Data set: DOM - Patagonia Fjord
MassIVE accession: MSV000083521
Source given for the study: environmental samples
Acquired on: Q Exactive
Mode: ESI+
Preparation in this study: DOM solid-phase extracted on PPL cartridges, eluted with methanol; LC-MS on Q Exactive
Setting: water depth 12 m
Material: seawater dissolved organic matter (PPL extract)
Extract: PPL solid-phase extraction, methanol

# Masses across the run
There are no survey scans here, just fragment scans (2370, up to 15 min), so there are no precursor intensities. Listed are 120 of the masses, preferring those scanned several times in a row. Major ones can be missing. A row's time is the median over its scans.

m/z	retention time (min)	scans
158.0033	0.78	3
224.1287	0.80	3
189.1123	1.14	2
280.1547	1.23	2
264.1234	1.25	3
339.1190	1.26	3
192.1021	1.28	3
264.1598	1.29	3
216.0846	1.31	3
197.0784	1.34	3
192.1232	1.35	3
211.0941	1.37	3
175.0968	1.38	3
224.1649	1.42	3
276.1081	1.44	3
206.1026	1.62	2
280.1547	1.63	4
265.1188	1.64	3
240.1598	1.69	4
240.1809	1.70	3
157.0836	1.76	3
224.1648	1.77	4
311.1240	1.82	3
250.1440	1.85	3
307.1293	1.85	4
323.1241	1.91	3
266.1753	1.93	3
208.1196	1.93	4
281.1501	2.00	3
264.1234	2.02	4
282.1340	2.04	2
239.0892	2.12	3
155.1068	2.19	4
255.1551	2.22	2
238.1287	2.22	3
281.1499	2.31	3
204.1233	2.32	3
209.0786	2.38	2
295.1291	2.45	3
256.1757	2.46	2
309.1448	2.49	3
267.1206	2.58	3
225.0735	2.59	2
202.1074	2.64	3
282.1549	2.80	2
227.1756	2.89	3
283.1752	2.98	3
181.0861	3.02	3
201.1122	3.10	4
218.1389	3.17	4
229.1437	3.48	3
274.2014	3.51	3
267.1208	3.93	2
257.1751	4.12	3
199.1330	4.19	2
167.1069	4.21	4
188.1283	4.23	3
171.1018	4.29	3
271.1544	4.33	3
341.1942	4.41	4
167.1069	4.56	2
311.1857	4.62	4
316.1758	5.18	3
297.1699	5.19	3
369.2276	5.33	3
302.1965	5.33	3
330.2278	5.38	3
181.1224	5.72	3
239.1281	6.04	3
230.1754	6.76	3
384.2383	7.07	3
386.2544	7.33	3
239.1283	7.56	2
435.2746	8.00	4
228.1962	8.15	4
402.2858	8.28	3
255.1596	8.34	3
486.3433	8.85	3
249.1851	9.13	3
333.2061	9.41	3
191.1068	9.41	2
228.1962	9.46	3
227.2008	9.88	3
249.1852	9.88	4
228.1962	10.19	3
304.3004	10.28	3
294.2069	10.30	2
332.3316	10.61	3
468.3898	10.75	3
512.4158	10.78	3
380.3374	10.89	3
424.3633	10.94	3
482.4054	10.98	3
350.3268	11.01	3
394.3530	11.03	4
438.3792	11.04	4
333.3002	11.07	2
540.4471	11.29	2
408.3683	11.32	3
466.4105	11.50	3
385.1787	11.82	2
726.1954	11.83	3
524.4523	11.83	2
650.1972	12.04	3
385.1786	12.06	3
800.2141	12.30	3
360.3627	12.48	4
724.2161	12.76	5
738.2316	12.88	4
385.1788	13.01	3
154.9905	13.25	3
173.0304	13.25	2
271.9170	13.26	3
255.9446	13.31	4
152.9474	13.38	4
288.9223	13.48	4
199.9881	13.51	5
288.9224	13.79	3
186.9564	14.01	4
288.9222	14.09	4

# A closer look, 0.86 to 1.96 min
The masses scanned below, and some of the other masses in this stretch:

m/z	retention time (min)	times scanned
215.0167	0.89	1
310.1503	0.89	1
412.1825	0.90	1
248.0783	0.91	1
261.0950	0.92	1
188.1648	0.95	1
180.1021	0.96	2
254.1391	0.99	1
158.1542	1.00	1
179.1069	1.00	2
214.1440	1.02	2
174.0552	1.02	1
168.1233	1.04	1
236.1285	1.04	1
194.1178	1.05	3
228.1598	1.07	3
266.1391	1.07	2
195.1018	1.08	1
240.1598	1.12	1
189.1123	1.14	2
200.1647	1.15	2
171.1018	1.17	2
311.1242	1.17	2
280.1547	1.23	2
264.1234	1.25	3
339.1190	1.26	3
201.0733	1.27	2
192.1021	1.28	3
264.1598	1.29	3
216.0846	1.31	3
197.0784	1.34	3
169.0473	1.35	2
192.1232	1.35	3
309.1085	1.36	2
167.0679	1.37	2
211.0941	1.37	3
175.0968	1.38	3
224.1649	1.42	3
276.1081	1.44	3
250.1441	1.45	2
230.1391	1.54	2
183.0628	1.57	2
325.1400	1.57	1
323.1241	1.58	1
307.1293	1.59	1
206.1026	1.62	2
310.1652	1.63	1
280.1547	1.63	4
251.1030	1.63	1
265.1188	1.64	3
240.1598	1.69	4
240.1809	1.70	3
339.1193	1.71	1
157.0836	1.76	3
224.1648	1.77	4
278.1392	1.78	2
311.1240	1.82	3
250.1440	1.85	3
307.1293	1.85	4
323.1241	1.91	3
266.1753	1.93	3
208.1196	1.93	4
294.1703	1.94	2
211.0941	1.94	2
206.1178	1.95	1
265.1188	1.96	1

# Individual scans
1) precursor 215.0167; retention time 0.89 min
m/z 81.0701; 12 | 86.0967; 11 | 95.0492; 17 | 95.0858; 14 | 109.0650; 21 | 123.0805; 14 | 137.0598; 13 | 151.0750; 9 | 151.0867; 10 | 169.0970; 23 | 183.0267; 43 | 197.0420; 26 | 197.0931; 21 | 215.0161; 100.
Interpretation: No annotation.

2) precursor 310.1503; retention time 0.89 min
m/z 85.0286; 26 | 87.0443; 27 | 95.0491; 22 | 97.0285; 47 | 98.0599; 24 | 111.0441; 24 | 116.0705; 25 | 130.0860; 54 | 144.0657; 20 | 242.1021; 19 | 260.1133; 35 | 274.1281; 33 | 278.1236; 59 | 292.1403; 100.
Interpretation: Ion formula probably C12H24NO8+. Estimated probability 0.84.
Assigned peaks:
85.0286: C4H5O2+
87.0443: C4H7O2+
95.0491: C6H7O+
97.0285: C5H5O2+
98.0599: C5H8NO+
111.0441: C6H7O2+
116.0705: C5H10NO2+
130.0860: C6H12NO2+
144.0657: C6H10NO3+
242.1021: C11H16NO5+
260.1133: C11H18NO6+
274.1281: C12H20NO6+ loss of 2 H2O
278.1236: C11H20NO7+ loss of CH4O

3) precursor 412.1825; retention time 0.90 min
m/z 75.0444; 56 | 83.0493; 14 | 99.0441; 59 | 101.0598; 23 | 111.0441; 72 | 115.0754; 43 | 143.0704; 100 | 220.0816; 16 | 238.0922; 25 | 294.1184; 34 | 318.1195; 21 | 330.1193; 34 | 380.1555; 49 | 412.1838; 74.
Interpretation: Ranked ion formulas (unconfirmed): C16H30NO11+, score 0.63. If C16H30NO11+: fragment formulas: 380.1555 C15H26NO10+, 330.1193 C14H20NO8+, 294.1184 C11H20NO8+, 238.0922 C8H16NO7+, 220.0816 C8H14NO6+, 143.0704 C7H11O3+, 115.0754 C6H11O2+, 111.0441 C6H7O2+, 101.0598 C5H9O2+, 99.0441 C5H7O2+, 83.0493 C5H7O+, 75.0444 C3H7O2+. Precursor loses CH4O to 380.1555.

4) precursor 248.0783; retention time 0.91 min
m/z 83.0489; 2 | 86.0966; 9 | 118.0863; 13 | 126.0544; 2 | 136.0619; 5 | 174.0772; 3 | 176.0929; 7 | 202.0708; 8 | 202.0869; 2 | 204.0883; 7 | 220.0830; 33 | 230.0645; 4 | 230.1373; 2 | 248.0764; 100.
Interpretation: Tentatively 2-(7H-purin-6-ylamino)pentanedioic acid, O=C(O)CCC(Nc1ncnc2nc[nH]c12)C(=O)O (C10H11N5O4, [M+H-H2O]+). Estimated probability 0.51.
Assigned peaks:
83.0489: C5H7O+
126.0544: C6H8NO2+
136.0619: C5H6N5+
174.0772: C8H8N5+ loss of C2H2O3
176.0929: C8H10N5+ loss of C2O3
204.0883: C9H10N5O+ loss of CO2
220.0830: C9H10N5O2+ loss of CO
248.0764: C10H10N5O3+ precursor
Candidates for C10H11N5O4 [M+H-H2O]+, with the chance of each:
2-(7H-purin-6-ylamino)pentanedioic acid, O=C(O)CCC(Nc1ncnc2nc[nH]c12)C(=O)O (51%)
other (49%)

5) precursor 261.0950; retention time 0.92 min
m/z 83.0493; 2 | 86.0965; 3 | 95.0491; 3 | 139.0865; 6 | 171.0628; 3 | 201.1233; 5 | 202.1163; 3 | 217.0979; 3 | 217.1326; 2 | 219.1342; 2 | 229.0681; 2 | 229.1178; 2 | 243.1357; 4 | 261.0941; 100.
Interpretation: Precursor loses CH4O to 229.0681. Fragments with one fitting formula: 139.0865 C7H11N2O+, 95.0491 C6H7O+, 86.0965 C5H12N+, 83.0493 C5H7O+. Possible markers: 86.0965 (leucine or isoleucine immonium).

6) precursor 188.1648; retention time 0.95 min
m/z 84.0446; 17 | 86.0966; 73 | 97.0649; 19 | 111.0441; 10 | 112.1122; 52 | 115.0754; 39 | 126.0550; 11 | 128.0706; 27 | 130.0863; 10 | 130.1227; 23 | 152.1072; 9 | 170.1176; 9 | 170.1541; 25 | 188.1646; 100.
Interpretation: C10H22NO2+; most likely C10H21NO2 as [M+H]+. No structure assigned. Estimated probability 0.90.
Assigned peaks:
84.0446: C4H6NO+
86.0966: C5H12N+
97.0649: C6H9O+
112.1122: C7H14N+ loss of C3H8O2
115.0754: C6H11O2+ loss of C4H11N
130.0863: C6H12NO2+ loss of C4H10
130.1227: C7H16NO+ loss of C3H6O
170.1541: C10H20NO+ loss of H2O
188.1646: C10H22NO2+ precursor

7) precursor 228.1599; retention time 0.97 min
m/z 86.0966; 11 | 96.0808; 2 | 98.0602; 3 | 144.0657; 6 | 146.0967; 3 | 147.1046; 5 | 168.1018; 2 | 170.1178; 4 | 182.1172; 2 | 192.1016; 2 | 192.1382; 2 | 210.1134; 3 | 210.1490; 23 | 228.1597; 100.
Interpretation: C12H22NO3+; most likely C12H21NO3 as [M+H]+. No structure assigned. Estimated probability 0.72.
Assigned peaks:
86.0966: C5H12N+
96.0808: C6H10N+
98.0602: C5H8NO+
144.0657: C6H10NO3+ loss of C6H12
146.0967: C10H12N+
147.1046: C10H13N+•
168.1018: C9H14NO2+ loss of C3H8O
170.1178: C9H16NO2+ loss of C3H6O
182.1172: C10H16NO2+ loss of C2H6O
192.1382: C12H18NO+ loss of 2 H2O
210.1490: C12H20NO2+ loss of H2O
228.1597: C12H22NO3+ precursor

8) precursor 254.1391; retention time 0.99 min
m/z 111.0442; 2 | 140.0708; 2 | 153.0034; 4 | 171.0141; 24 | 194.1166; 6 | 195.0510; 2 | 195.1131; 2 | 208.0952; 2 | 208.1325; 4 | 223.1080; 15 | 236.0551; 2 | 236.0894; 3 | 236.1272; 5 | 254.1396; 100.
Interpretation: Ion formula probably C13H20NO4+.

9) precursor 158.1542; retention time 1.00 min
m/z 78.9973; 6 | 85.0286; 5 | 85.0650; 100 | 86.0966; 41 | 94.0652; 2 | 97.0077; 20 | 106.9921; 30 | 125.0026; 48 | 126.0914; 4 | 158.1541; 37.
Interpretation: Ion formula probably C9H20NO+. The call may need more than this one scan. Estimated probability 0.77.
Assigned peaks:
85.0650: C5H9O+ loss of C4H11N
86.0966: C5H12N+ loss of C4H8O
158.1541: C9H20NO+ precursor
Candidates for C9H19NO [M+H]+, with the chance of each:
5-(diethylamino)pentan-2-one, CCN(CC)CCCC(C)=O (17%)
other (83%)

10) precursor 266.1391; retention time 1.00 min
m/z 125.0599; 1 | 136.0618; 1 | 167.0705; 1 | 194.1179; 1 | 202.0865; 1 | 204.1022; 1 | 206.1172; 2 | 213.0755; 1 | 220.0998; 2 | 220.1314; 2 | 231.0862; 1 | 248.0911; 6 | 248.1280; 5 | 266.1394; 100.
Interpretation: Ion formula C14H20NO4+; adduct and structure open. Estimated probability 0.99.
Assigned peaks:
125.0599: C7H9O2+
167.0705: C9H11O3+ loss of C5H9NO
194.1179: C11H16NO2+ loss of C3H4O2
202.0865: C12H12NO2+
204.1022: C12H14NO2+ loss of C2H6O2
206.1172: C12H16NO2+ loss of C2H4O2
248.1280: C14H18NO3+ loss of H2O
266.1394: C14H20NO4+ precursor

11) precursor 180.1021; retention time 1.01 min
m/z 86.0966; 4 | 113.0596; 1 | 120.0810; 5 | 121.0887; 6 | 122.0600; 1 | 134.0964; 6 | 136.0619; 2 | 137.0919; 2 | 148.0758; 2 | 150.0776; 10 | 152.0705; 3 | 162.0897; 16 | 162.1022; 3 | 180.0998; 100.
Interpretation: Precursor loses C2H4 to 152.0705, CH4O to 148.0758, CH2O2 to 134.0964, C2H4O2 to 120.0810. Fragments with one fitting formula: 152.0705 C8H10NO2+, 134.0964 C9H12N+, 122.0600 C7H8NO+, 120.0810 C8H10N+, 113.0596 C6H9O2+, 86.0966 C5H12N+. Possible markers: 120.0810 (phenylalanine immonium), 86.0966 (leucine or isoleucine immonium).

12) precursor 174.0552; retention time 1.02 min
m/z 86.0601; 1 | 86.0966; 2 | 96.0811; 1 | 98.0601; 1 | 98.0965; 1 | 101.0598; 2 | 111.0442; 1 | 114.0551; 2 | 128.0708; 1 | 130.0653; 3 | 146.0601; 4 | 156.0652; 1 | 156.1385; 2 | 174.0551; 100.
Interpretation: C10H8NO2+; most likely C10H7NO2 as [M+H]+. No structure assigned.

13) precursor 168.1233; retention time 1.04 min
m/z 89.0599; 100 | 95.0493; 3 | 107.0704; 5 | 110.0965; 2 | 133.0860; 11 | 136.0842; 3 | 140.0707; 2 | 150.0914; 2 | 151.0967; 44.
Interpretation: [M+NH4]+ of C6H14O4, probably Triethylene glycol, OCCOCCOCCO. Estimated probability 0.81. Class: Organooxygen compounds.
Assigned peaks:
89.0599: C4H9O2+ (*CCOCCO)
107.0704: C4H11O3+ (*OCCOCCO)
151.0967: C6H15O4+ loss of NH3
Candidates for C6H14O4 [M+NH4]+, with the chance of each:
Triethylene glycol, OCCOCCOCCO (81%)
other (19%)

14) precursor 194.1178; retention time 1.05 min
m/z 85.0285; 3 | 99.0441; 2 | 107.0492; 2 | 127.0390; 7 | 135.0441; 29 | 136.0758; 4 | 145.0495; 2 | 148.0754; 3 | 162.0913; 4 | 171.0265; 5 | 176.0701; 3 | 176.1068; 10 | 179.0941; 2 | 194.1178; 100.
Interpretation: Ion formula C11H16NO2+; adduct and structure open. Estimated probability 1.00.
Assigned peaks:
85.0285: C4H5O2+
99.0441: C5H7O2+ loss of C6H9N
107.0492: C7H7O+ loss of C4H9NO
135.0441: C8H7O2+ loss of C3H9N
136.0758: C8H10NO+ loss of C3H6O
148.0754: C9H10NO+ loss of C2H6O
162.0913: C10H12NO+ loss of CH4O
176.1068: C11H14NO+ loss of H2O
194.1178: C11H16NO2+ precursor

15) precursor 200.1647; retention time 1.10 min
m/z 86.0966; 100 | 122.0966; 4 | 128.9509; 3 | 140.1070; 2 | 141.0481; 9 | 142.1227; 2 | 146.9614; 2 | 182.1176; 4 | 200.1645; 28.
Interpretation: Ion formula probably C11H22NO2+. Estimated probability 0.83.
Assigned peaks:
86.0966: C5H12N+
200.1645: C11H22NO2+ precursor

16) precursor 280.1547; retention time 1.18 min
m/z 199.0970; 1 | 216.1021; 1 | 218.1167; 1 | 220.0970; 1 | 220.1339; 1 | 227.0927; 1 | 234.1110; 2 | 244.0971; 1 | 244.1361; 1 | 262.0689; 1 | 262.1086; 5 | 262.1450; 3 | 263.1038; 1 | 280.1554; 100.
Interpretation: Ion formula C15H22NO4+; adduct and structure open. Estimated probability 0.95.
Assigned peaks:
199.0970: C10H15O4+ loss of C5H7N
216.1021: C13H14NO2+
218.1167: C13H16NO2+ loss of C2H6O2
220.0970: C12H14NO3+ loss of C3H8O
220.1339: C13H18NO2+ loss of C2H4O2
280.1554: C15H22NO4+ precursor

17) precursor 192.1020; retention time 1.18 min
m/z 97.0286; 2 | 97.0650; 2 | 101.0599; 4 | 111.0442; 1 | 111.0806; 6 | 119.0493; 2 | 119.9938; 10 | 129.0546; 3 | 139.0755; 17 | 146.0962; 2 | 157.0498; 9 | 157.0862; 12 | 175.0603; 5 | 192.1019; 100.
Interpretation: Ion formula probably C11H14NO2+.

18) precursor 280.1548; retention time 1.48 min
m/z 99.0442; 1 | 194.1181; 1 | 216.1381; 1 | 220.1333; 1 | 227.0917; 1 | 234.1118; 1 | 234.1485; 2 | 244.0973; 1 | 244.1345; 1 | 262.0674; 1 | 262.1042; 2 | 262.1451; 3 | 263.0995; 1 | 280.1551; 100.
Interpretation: Ion formula C15H22NO4+; adduct and structure open. Estimated probability 0.99.
Assigned peaks:
99.0442: C5H7O2+
194.1181: C11H16NO2+ loss of C4H6O2
216.1381: C14H18NO+ loss of CH2O2 + H2O
220.1333: C13H18NO2+ loss of C2H4O2
234.1118: C13H16NO3+ loss of C2H6O
234.1485: C14H20NO2+ loss of CH2O2
280.1551: C15H22NO4+ precursor

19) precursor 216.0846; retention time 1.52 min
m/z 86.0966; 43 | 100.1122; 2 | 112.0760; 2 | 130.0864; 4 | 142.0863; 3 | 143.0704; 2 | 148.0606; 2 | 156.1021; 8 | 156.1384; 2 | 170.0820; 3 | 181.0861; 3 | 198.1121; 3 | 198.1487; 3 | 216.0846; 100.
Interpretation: Ranked ion formulas (unconfirmed): C7H15NNaO5+, score 0.30. Fragments with one fitting formula: 148.0606 C5H10NO4+, 130.0864 C6H12NO2+, 86.0966 C5H12N+. Possible markers: 86.0966 (leucine or isoleucine immonium).

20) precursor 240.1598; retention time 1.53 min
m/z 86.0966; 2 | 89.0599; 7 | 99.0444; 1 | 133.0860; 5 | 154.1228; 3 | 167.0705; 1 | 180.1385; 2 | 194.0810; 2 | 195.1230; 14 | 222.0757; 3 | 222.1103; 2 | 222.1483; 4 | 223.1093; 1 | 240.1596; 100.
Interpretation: Ion formula probably C13H22NO3+. This scan alone may not settle the call. Estimated probability 0.89.
Assigned peaks:
86.0966: C5H12N+
99.0444: C5H7O2+
154.1228: C9H16NO+ loss of C4H6O2
167.0705: C9H11O3+ loss of C4H11N
180.1385: C11H18NO+ loss of C2H4O2
222.1483: C13H20NO2+ loss of H2O
240.1596: C13H22NO3+ precursor

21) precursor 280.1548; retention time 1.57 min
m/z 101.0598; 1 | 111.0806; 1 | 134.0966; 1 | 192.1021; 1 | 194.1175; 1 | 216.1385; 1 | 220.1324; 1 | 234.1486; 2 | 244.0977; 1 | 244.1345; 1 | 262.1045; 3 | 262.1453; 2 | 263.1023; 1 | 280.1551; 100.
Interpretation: Ion formula C15H22NO4+; adduct and structure open. Estimated probability 0.95.
Assigned peaks:
101.0598: C5H9O2+
111.0806: C7H11O+
134.0966: C9H12N+
192.1021: C11H14NO2+ loss of C4H8O2
194.1175: C11H16NO2+ loss of C4H6O2
216.1385: C14H18NO+ loss of CH2O2 + H2O
220.1324: C13H18NO2+ loss of C2H4O2
234.1486: C14H20NO2+ loss of CH2O2
280.1551: C15H22NO4+ precursor

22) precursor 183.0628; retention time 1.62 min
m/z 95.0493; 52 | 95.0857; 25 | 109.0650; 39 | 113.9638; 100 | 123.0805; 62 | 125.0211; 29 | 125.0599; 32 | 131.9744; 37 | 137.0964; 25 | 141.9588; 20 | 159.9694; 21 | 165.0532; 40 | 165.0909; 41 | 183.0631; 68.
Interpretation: Ion formula probably C7H12NaO4+. This scan alone may not settle the call.

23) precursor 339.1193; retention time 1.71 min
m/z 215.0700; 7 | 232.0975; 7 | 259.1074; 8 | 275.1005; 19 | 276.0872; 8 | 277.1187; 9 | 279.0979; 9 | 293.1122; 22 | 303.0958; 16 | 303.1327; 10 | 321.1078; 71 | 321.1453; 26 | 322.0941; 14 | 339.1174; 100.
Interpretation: C15H19N2O7+; most likely C15H18N2O7 as [M+H]+. No structure assigned. Estimated probability 0.86.
Assigned peaks:
215.0700: C13H11O3+
232.0975: C13H14NO3+
259.1074: C14H15N2O3+ loss of CH4O4
275.1005: C11H17NO7+•
276.0872: C14H14NO5+ loss of CH5NO2
277.1187: C14H17N2O4+ loss of CH2O3
279.0979: C13H15N2O5+ loss of C2H4O2
321.1078: C15H17N2O6+ loss of H2O
339.1174: C15H19N2O7+ precursor

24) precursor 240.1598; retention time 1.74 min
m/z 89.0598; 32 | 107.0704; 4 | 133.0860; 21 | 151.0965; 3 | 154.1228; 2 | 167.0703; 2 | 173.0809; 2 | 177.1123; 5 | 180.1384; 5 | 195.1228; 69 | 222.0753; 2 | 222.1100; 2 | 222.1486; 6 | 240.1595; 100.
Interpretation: Ion formula probably C13H22NO3+. This scan alone may not settle the call.

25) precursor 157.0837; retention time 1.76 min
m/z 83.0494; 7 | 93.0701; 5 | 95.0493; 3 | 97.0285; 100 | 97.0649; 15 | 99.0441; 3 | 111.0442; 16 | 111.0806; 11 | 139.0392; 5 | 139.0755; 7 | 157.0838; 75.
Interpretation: Fragments with one fitting formula: 111.0442 C6H7O2+, 97.0285 C5H5O2+, 83.0494 C5H7O+.

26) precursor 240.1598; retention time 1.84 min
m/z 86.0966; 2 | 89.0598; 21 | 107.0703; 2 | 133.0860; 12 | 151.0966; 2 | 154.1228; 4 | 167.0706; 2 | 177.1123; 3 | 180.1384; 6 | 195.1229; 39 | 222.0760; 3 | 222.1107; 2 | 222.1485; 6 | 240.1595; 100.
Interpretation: C13H22NO3+; most likely C13H21NO3 as [M+H]+. No structure assigned. This scan alone may not settle the call. Estimated probability 0.73.
Assigned peaks:
86.0966: C5H12N+
107.0703: C4H11O3+
154.1228: C9H16NO+ loss of C4H6O2
167.0706: C9H11O3+ loss of C4H11N
180.1384: C11H18NO+ loss of C2H4O2
222.1485: C13H20NO2+ loss of H2O
240.1595: C13H22NO3+ precursor

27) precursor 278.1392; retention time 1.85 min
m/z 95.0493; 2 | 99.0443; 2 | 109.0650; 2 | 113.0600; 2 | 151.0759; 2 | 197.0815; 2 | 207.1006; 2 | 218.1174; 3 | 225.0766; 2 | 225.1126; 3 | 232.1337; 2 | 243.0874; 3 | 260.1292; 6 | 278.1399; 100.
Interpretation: Likely calcium adduct ion: CaC12H25NO2Na+. Estimated probability 0.52.

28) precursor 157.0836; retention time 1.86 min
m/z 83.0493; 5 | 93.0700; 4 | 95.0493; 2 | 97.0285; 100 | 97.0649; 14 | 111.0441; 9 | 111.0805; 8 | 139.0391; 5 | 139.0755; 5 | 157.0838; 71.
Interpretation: Ion formula probably C6H14NaO3+. This ion alone may not settle the call.

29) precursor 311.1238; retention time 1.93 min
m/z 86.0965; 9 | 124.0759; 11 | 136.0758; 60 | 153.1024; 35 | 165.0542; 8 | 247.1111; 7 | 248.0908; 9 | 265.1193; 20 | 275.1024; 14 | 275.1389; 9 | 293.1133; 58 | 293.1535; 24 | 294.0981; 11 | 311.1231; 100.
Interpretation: C14H19N2O6+; most likely C14H18N2O6 as [M+H]+. No structure assigned. Estimated probability 0.74.
Assigned peaks:
86.0965: C5H12N+
124.0759: C7H10NO+
136.0758: C8H10NO+
153.1024: C8H13N2O+
165.0542: C9H9O3+
265.1193: C13H17N2O4+ loss of CH2O2
275.1024: C14H15N2O4+ loss of 2 H2O
293.1133: C14H17N2O5+ loss of H2O
294.0981: C14H16NO6+ loss of NH3
311.1231: C14H19N2O6+ precursor

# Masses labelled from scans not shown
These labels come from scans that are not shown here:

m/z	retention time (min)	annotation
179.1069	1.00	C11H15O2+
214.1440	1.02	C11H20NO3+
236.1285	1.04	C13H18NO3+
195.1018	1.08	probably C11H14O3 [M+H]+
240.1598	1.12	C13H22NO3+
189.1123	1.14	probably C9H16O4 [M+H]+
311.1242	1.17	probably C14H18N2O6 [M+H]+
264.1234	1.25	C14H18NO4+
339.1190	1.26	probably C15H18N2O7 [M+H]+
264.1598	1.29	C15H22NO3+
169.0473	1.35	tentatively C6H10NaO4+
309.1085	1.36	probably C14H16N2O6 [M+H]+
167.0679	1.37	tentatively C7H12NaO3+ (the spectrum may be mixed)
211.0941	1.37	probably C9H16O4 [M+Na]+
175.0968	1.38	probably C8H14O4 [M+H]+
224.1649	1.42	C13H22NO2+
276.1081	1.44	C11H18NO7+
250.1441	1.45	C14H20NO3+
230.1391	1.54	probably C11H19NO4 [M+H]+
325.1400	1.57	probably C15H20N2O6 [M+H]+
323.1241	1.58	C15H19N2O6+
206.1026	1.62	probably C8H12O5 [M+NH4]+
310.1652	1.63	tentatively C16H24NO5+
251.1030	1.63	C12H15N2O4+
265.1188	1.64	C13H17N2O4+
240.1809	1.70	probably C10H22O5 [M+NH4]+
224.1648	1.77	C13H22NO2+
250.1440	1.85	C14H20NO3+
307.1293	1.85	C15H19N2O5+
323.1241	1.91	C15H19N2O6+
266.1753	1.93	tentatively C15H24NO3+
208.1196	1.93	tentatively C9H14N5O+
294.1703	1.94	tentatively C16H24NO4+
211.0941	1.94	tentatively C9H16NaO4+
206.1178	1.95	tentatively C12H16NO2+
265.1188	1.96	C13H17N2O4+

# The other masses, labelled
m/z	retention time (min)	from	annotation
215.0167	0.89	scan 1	unlabelled
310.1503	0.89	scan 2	tentatively C12H24NO8+
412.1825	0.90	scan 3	unlabelled
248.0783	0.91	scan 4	tentatively 2-(7H-purin-6-ylamino)pentanedioic acid, C10H11N5O4 [M+H-H2O]+
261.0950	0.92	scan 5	unlabelled
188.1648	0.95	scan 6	probably C10H21NO2 [M+H]+
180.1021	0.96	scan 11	unlabelled
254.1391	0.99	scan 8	tentatively C13H20NO4+
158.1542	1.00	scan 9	tentatively C9H20NO+
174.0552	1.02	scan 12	probably C10H7NO2 [M+H]+
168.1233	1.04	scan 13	likely Triethylene glycol, C6H14O4 [M+NH4]+, usually a lab contaminant
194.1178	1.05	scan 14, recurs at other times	C11H16NO2+ (perhaps background, or a peak's tail)
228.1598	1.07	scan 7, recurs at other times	probably C12H21NO3 [M+H]+ (perhaps background, or a peak's tail)
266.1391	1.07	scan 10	C14H20NO4+
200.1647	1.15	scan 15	tentatively C11H22NO2+
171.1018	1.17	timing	probably [M+H-H2O]+ of the molecule that gives 189.1123 (C9H16O4)
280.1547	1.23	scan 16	C15H22NO4+
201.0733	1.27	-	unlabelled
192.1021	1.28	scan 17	tentatively C11H14NO2+
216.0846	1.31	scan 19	unlabelled
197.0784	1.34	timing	probably [M+Na]+ of the molecule that gives 175.0968 (C8H14O4)
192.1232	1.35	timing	probably [M+NH4]+ of the molecule that gives 175.0968 (C8H14O4)
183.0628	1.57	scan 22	tentatively C7H12NaO4+
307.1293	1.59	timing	probably [M+H-H2O]+ of the molecule that gives 325.1400 (C15H20N2O6)
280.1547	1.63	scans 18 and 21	C15H22NO4+
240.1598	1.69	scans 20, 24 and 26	probably C13H21NO3 [M+H]+
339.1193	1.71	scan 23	probably C15H18N2O7 [M+H]+
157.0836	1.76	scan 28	tentatively C6H14NaO3+
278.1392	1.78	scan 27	probably a calcium adduct ion
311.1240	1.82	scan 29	probably C14H18N2O6 [M+H]+

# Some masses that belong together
- At 1.14 min, 2 masses probably come from one molecule, C9H16O4: 189.1123 [M+H]+ and 171.1018 [M+H-H2O]+.
- At 1.38 min, 3 masses probably come from one molecule, C8H14O4: 175.0968 [M+H]+, 197.0784 [M+Na]+ and 192.1232 [M+NH4]+.
- At 1.57 min, 2 masses probably come from one molecule, C15H20N2O6: 325.1400 [M+H]+ and 307.1293 [M+H-H2O]+.